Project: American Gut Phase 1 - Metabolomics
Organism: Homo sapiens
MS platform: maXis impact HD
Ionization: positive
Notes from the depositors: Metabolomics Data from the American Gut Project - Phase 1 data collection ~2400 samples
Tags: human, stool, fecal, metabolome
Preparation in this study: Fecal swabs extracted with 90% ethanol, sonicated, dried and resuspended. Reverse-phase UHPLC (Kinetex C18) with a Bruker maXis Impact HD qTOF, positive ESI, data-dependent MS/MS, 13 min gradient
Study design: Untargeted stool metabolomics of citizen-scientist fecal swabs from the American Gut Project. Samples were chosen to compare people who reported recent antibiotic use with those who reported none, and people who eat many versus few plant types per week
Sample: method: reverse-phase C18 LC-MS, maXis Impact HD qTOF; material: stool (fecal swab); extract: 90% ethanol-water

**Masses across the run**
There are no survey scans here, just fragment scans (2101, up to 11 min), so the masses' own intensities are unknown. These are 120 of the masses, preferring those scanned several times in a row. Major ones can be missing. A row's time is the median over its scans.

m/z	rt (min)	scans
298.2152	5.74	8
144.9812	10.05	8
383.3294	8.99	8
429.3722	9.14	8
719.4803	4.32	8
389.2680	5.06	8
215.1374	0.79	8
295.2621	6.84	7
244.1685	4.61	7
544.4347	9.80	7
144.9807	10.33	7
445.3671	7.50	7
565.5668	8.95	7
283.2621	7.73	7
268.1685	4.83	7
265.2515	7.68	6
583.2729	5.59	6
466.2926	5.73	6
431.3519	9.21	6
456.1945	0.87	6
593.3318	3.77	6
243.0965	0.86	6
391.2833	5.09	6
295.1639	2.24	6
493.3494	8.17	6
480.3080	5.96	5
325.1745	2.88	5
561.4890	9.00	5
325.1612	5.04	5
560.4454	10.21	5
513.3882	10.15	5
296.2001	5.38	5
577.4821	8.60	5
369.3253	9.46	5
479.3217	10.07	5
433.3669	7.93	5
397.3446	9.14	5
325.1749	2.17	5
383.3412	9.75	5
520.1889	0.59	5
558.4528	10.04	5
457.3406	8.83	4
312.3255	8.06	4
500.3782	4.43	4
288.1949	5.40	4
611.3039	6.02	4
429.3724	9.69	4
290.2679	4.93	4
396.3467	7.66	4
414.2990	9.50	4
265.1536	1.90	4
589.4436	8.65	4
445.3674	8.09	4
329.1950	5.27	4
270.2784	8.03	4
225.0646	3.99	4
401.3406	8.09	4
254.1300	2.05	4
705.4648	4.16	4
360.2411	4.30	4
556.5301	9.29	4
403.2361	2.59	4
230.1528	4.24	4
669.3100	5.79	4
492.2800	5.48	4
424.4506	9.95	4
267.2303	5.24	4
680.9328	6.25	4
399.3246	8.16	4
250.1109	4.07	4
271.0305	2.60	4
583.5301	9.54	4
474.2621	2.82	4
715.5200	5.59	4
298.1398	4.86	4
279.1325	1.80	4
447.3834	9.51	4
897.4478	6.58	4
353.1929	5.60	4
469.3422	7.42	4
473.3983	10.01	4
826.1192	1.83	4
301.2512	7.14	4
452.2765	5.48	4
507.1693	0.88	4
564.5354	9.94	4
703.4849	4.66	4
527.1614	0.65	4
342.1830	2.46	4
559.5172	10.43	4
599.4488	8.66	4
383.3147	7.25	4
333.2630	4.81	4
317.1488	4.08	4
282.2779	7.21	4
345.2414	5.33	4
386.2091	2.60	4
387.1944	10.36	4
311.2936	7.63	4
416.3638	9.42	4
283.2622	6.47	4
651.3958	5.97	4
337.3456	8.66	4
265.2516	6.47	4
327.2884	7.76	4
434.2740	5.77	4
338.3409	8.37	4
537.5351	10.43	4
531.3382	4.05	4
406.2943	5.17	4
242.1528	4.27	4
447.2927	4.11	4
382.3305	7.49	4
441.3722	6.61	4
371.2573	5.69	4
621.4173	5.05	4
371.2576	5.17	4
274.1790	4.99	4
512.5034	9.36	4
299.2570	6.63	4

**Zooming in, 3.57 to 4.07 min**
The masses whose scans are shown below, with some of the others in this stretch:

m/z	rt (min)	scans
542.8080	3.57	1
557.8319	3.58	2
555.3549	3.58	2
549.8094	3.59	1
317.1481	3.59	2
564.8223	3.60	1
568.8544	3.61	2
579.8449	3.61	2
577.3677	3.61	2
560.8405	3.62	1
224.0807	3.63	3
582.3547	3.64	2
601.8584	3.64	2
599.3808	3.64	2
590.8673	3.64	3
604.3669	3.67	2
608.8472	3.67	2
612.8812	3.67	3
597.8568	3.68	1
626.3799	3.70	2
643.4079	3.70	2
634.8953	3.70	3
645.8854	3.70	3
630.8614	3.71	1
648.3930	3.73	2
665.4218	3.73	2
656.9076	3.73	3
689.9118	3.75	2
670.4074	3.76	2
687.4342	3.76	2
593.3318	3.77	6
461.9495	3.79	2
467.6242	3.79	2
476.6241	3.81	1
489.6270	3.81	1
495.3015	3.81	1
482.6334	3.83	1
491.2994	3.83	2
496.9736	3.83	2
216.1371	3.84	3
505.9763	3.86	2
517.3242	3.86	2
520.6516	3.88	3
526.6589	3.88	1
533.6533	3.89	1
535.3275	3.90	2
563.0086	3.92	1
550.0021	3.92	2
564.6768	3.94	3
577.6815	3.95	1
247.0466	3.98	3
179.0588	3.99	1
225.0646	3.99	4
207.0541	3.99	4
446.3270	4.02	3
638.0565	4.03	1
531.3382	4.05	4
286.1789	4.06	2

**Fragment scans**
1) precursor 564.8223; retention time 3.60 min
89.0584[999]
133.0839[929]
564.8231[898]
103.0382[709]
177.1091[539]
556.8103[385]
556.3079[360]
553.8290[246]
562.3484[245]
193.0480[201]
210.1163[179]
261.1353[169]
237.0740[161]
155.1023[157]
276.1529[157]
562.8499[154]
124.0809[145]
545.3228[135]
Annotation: Fragments with one fitting formula: 103.0382 C4H7O3+, 89.0584 C4H9O2+.

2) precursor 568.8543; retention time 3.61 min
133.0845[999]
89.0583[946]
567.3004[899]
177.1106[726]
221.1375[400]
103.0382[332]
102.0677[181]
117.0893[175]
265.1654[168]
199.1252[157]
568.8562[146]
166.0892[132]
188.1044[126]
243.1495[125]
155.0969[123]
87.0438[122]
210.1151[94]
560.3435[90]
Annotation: Fragments with one fitting formula: 103.0382 C4H7O3+, 89.0583 C4H9O2+, 87.0438 C4H7O2+.

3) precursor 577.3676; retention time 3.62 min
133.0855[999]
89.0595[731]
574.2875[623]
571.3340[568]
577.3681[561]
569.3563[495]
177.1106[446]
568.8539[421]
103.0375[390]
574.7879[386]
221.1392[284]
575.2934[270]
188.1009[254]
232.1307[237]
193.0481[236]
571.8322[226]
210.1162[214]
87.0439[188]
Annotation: Fragments with one fitting formula: 133.0855 C6H13O3+, 103.0375 C4H7O3+, 89.0595 C4H9O2+, 87.0439 C4H7O2+.

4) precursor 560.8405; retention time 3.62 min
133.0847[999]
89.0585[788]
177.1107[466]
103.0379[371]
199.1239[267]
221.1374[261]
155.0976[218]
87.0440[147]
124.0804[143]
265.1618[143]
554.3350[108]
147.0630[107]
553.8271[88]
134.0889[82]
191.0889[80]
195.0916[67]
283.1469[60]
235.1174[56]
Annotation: Fragments with one fitting formula: 133.0847 C6H13O3+, 103.0379 C4H7O3+, 89.0585 C4H9O2+, 87.0440 C4H7O2+.

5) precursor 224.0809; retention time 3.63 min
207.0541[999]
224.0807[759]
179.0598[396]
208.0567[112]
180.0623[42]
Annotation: [M+H]+ of C13H9N3O, probably phenazine-1-carboxamide, NC(=O)c1cccc2nc3ccccc3nc12. Likely class: Diazanaphthalenes.
Annotated peaks:
- 179.0598: C12H7N2+ (loss of CH3NO)
- 207.0541: C13H7N2O+ (loss of NH3)
- 224.0807: C13H10N3O+ (precursor)
Chance of each structure for C13H9N3O [M+H]+:
- phenazine-1-carboxamide, NC(=O)c1cccc2nc3ccccc3nc12, p=84%
- not listed, p=16%

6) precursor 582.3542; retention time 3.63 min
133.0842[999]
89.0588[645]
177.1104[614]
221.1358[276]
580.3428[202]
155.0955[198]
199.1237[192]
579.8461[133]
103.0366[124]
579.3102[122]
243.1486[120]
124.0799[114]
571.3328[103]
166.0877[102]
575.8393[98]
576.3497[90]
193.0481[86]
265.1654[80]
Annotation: Tentative formulas, best first: C31H53NO7P+ 0.20. Fragments with one fitting formula: 89.0588 C4H9O2+.

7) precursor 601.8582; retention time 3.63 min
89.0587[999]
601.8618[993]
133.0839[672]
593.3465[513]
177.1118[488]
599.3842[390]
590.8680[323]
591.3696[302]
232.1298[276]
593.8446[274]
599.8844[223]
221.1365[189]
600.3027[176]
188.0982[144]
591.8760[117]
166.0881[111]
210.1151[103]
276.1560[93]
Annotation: Fragments with one fitting formula: 89.0587 C4H9O2+.

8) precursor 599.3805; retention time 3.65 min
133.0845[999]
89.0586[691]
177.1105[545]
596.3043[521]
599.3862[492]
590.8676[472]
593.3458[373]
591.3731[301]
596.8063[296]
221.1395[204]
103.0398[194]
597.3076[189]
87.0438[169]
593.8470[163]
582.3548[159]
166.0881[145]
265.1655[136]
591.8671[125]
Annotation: Fragments with one fitting formula: 89.0586 C4H9O2+, 87.0438 C4H7O2+.

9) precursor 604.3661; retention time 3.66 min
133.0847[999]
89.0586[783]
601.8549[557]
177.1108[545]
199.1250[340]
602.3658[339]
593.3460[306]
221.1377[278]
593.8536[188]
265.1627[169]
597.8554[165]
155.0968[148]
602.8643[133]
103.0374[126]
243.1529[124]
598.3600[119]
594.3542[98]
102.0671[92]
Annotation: Composition C30H54NO11+; not identified further. This scan alone may not settle the call.

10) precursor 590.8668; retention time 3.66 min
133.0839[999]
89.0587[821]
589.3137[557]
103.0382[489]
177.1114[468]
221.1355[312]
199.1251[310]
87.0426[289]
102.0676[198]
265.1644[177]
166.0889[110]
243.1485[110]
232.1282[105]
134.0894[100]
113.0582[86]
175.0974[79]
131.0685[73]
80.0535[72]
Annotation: Fragments with one fitting formula: 103.0382 C4H7O3+, 89.0587 C4H9O2+.

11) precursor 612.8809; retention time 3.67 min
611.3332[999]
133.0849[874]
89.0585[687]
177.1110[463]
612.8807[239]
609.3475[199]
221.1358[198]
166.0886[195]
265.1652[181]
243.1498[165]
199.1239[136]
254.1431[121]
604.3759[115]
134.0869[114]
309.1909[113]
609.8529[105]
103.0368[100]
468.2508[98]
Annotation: Fragments with one fitting formula: 133.0849 C6H13O3+, 89.0585 C4H9O2+.

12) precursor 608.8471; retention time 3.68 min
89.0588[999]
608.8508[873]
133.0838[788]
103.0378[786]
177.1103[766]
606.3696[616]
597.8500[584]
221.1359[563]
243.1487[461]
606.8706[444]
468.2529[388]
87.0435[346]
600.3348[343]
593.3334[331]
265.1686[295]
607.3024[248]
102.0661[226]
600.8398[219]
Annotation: Fragments with one fitting formula: 103.0378 C4H7O3+, 89.0588 C4H9O2+, 87.0435 C4H7O2+.

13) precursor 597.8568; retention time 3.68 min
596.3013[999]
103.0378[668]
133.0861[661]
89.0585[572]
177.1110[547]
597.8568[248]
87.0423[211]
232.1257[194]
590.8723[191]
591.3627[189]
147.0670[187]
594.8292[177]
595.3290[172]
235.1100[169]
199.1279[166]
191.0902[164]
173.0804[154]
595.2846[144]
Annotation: Fragments with one fitting formula: 103.0378 C4H7O3+, 89.0585 C4H9O2+.

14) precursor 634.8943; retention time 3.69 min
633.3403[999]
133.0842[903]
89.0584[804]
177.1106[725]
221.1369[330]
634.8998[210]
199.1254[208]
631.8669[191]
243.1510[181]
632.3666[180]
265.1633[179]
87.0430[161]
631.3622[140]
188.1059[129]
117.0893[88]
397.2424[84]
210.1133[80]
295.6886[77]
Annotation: Fragments with one fitting formula: 89.0584 C4H9O2+, 87.0430 C4H7O2+.

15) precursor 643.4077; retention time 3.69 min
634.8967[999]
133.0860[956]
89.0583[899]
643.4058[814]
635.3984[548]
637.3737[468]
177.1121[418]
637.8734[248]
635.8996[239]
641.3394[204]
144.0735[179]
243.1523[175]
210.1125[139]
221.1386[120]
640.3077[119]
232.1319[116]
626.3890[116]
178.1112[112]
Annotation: Fragments with one fitting formula: 89.0583 C4H9O2+.

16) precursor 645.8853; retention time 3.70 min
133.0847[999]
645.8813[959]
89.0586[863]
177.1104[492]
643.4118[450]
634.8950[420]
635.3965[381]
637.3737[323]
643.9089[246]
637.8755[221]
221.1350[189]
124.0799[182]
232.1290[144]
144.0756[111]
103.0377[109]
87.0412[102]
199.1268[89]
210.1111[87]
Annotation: Fragments with one fitting formula: 144.0756 C5H10N3O2+, 133.0847 C6H13O3+, 103.0377 C4H7O3+, 89.0586 C4H9O2+.

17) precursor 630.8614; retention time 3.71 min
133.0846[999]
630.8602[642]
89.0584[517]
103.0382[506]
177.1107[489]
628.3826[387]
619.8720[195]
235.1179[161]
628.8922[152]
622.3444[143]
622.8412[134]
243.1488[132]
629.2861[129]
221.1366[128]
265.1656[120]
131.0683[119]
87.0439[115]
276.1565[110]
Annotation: Fragments with one fitting formula: 133.0846 C6H13O3+, 103.0382 C4H7O3+, 89.0584 C4H9O2+, 87.0439 C4H7O2+.

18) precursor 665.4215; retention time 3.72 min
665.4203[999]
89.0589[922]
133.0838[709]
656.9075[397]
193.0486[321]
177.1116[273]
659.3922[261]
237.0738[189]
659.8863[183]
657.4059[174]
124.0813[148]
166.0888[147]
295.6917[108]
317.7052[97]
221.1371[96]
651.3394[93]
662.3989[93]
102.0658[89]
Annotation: Best ion formula, uncertain: C32H66KO11+. This scan alone may not settle the call.
Annotated peaks:
- 89.0589: C4H9O2+
- 133.0838: C6H13O3+
- 177.1116: C8H17O4+
- 193.0486: C10H9O4+
- 221.1371: C10H21O5+
- 237.0738: C12H13O5+
- 665.4203: C32H66KO11+ (precursor)
Chance of each structure for C32H66O11 [M+K]+:
- CCCCCCCCCCCCOCCOCCOCCOCCOCCOCCOCCOCCOCCOCCO, p=24%
- not listed, p=76%

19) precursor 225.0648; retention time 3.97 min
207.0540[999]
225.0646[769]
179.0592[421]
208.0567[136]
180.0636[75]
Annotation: Best structure, with high confidence: phenazine-1-carboxylic acid, O=C(O)c1cccc2nc3ccccc3nc12 (C13H8N2O2, [M+H]+).
Annotated peaks:
- 179.0592: C12H7N2+ (loss of CH2O2)
- 207.0540: C13H7N2O+ (loss of H2O)
- 225.0646: C13H9N2O2+ (precursor)
Chance of each structure for C13H8N2O2 [M+H]+:
- phenazine-1-carboxylic acid, O=C(O)c1cccc2nc3ccccc3nc12, p=95%
- not listed, p=5%

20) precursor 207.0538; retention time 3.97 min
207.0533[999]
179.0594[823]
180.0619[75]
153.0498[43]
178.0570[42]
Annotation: Elutes with scan 19, and the two masses fit one molecule, C13H8N2O2, as [M+H]+ there and [M+H-H2O]+ here. The ion is then C13H7N2O+.
Annotated peaks:
- 179.0594: C12H7N2+ (loss of CO)
- 207.0533: C13H7N2O+ (precursor)

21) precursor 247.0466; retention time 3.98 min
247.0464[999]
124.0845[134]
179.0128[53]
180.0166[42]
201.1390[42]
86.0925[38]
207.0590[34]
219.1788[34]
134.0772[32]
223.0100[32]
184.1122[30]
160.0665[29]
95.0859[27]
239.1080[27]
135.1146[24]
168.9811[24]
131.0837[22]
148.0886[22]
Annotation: Elutes with scan 19, and together they fit one molecule, C13H8N2O2, as [M+H]+ there and [M+Na]+ here. So this ion is probably C13H8N2NaO2+.

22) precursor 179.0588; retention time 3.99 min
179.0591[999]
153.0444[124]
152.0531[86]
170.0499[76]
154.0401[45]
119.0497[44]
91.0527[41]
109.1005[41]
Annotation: Composition C12H7N2+; not identified further. Possibly formed in the source.

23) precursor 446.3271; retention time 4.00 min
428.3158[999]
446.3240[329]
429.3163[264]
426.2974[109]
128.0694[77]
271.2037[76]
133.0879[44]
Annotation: Best ion formula, uncertain: C24H48NO4S+. This scan alone may not settle the call.
Annotated peaks:
- 128.0694: C6H10NO2+
- 428.3158: C24H46NO3S+ (loss of H2O)
- 446.3240: C24H48NO4S+ (precursor)

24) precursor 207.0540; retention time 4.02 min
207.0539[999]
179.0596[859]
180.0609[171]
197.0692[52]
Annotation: Comes out with scan 19, and together they fit one molecule, C13H8N2O2, as [M+H]+ there and [M+H-H2O]+ here. The ion is then C13H7N2O+.
Annotated peaks:
- 179.0596: C12H7N2+ (loss of CO)
- 207.0539: C13H7N2O+ (precursor)

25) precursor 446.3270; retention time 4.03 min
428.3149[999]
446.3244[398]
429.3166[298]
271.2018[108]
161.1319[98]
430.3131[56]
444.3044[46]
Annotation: Best ion formula, uncertain: C24H48NO4S+. This scan alone may not settle the call.
Annotated peaks:
- 161.1319: C12H17+
- 428.3149: C24H46NO3S+ (loss of H2O)
- 446.3244: C24H48NO4S+ (precursor)

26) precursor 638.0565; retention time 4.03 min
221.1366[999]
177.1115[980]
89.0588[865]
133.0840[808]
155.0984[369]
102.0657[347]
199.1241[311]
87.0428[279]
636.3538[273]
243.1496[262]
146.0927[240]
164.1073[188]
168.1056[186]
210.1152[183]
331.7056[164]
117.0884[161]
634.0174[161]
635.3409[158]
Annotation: Fragments with one fitting formula: 89.0588 C4H9O2+, 87.0428 C4H7O2+.

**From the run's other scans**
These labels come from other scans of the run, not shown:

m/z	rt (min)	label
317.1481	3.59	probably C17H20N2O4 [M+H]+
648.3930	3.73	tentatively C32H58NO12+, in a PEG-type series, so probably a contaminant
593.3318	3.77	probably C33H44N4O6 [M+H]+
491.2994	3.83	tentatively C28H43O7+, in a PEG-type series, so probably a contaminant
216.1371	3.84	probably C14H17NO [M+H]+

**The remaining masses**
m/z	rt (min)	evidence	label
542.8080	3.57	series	probably a PEG-type polymer or detergent, in a series with steps of C2H4O
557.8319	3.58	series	probably a PEG-type polymer or detergent, in a series with steps of C2H4O
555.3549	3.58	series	probably a PEG-type polymer or detergent, in a series with steps of C2H4O
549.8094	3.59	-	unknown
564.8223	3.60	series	probably a PEG-type polymer or detergent, in a series with steps of C2H4O
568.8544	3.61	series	probably a PEG-type polymer or detergent, in a series with steps of C2H4O
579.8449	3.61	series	probably a PEG-type polymer or detergent, in a series with steps of C2H4O
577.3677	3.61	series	probably a PEG-type polymer or detergent, in a series with steps of C2H4O
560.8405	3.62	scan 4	unknown
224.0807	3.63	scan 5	likely phenazine-1-carboxamide, C13H9N3O [M+H]+
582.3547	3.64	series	probably a PEG-type polymer or detergent, in a series with steps of C2H4O
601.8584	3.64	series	probably a PEG-type polymer or detergent, in a series with steps of C2H4O
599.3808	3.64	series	probably a PEG-type polymer or detergent, in a series with steps of C2H4O
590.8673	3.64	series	probably a PEG-type polymer or detergent, in a series with steps of C2H4O
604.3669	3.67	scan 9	probably C30H54NO11+, in a PEG-type series, so probably a contaminant
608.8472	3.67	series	probably a PEG-type polymer or detergent, in a series with steps of C2H4O
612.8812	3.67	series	probably a PEG-type polymer or detergent, in a series with steps of C2H4O
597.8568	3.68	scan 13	unknown
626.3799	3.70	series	probably a PEG-type polymer or detergent, in a series with steps of C2H4O
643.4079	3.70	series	probably a PEG-type polymer or detergent, in a series with steps of C2H4O
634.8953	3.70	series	probably a PEG-type polymer or detergent, in a series with steps of C2H4O
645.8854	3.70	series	probably a PEG-type polymer or detergent, in a series with steps of C2H4O
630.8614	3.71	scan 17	unknown
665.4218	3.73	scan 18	tentatively C32H66KO11+
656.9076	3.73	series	probably a PEG-type polymer or detergent, in a series with steps of C2H4O
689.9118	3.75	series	probably a PEG-type polymer or detergent, in a series with steps of C2H4O
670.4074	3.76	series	probably a PEG-type polymer or detergent, in a series with steps of C2H4O
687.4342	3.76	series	probably a PEG-type polymer or detergent, in a series with steps of C2H4O
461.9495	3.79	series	probably a PEG-type polymer or detergent, in a series with steps of C2H4O
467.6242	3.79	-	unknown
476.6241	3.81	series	probably a PEG-type polymer or detergent, in a series with steps of C2H4O
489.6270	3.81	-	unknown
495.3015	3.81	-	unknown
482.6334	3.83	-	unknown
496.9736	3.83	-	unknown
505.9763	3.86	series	probably a PEG-type polymer or detergent, in a series with steps of C2H4O
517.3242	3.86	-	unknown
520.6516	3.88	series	probably a PEG-type polymer or detergent, in a series with steps of C2H4O
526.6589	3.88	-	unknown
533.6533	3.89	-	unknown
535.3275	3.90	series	probably a PEG-type polymer or detergent, in a series with steps of C2H4O
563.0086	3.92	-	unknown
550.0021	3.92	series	probably a PEG-type polymer or detergent, in a series with steps of C2H4O
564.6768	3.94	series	probably a PEG-type polymer or detergent, in a series with steps of C2H4O
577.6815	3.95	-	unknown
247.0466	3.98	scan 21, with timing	probably [M+Na]+ of the molecule that gives 225.0646 (phenazine-1-carboxylic acid)
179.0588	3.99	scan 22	probably C12H7N2+
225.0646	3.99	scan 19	phenazine-1-carboxylic acid, C13H8N2O2 [M+H]+
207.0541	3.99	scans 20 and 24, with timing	probably [M+H-H2O]+ of the molecule that gives 225.0646 (phenazine-1-carboxylic acid)
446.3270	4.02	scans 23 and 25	tentatively C24H48NO4S+
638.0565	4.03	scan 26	unknown
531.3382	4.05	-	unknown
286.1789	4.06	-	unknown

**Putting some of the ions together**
- At 3.99 min, 3 masses probably come from one molecule, phenazine-1-carboxylic acid (C13H8N2O2): 225.0646 [M+H]+, 247.0466 [M+Na]+ and 207.0541 [M+H-H2O]+.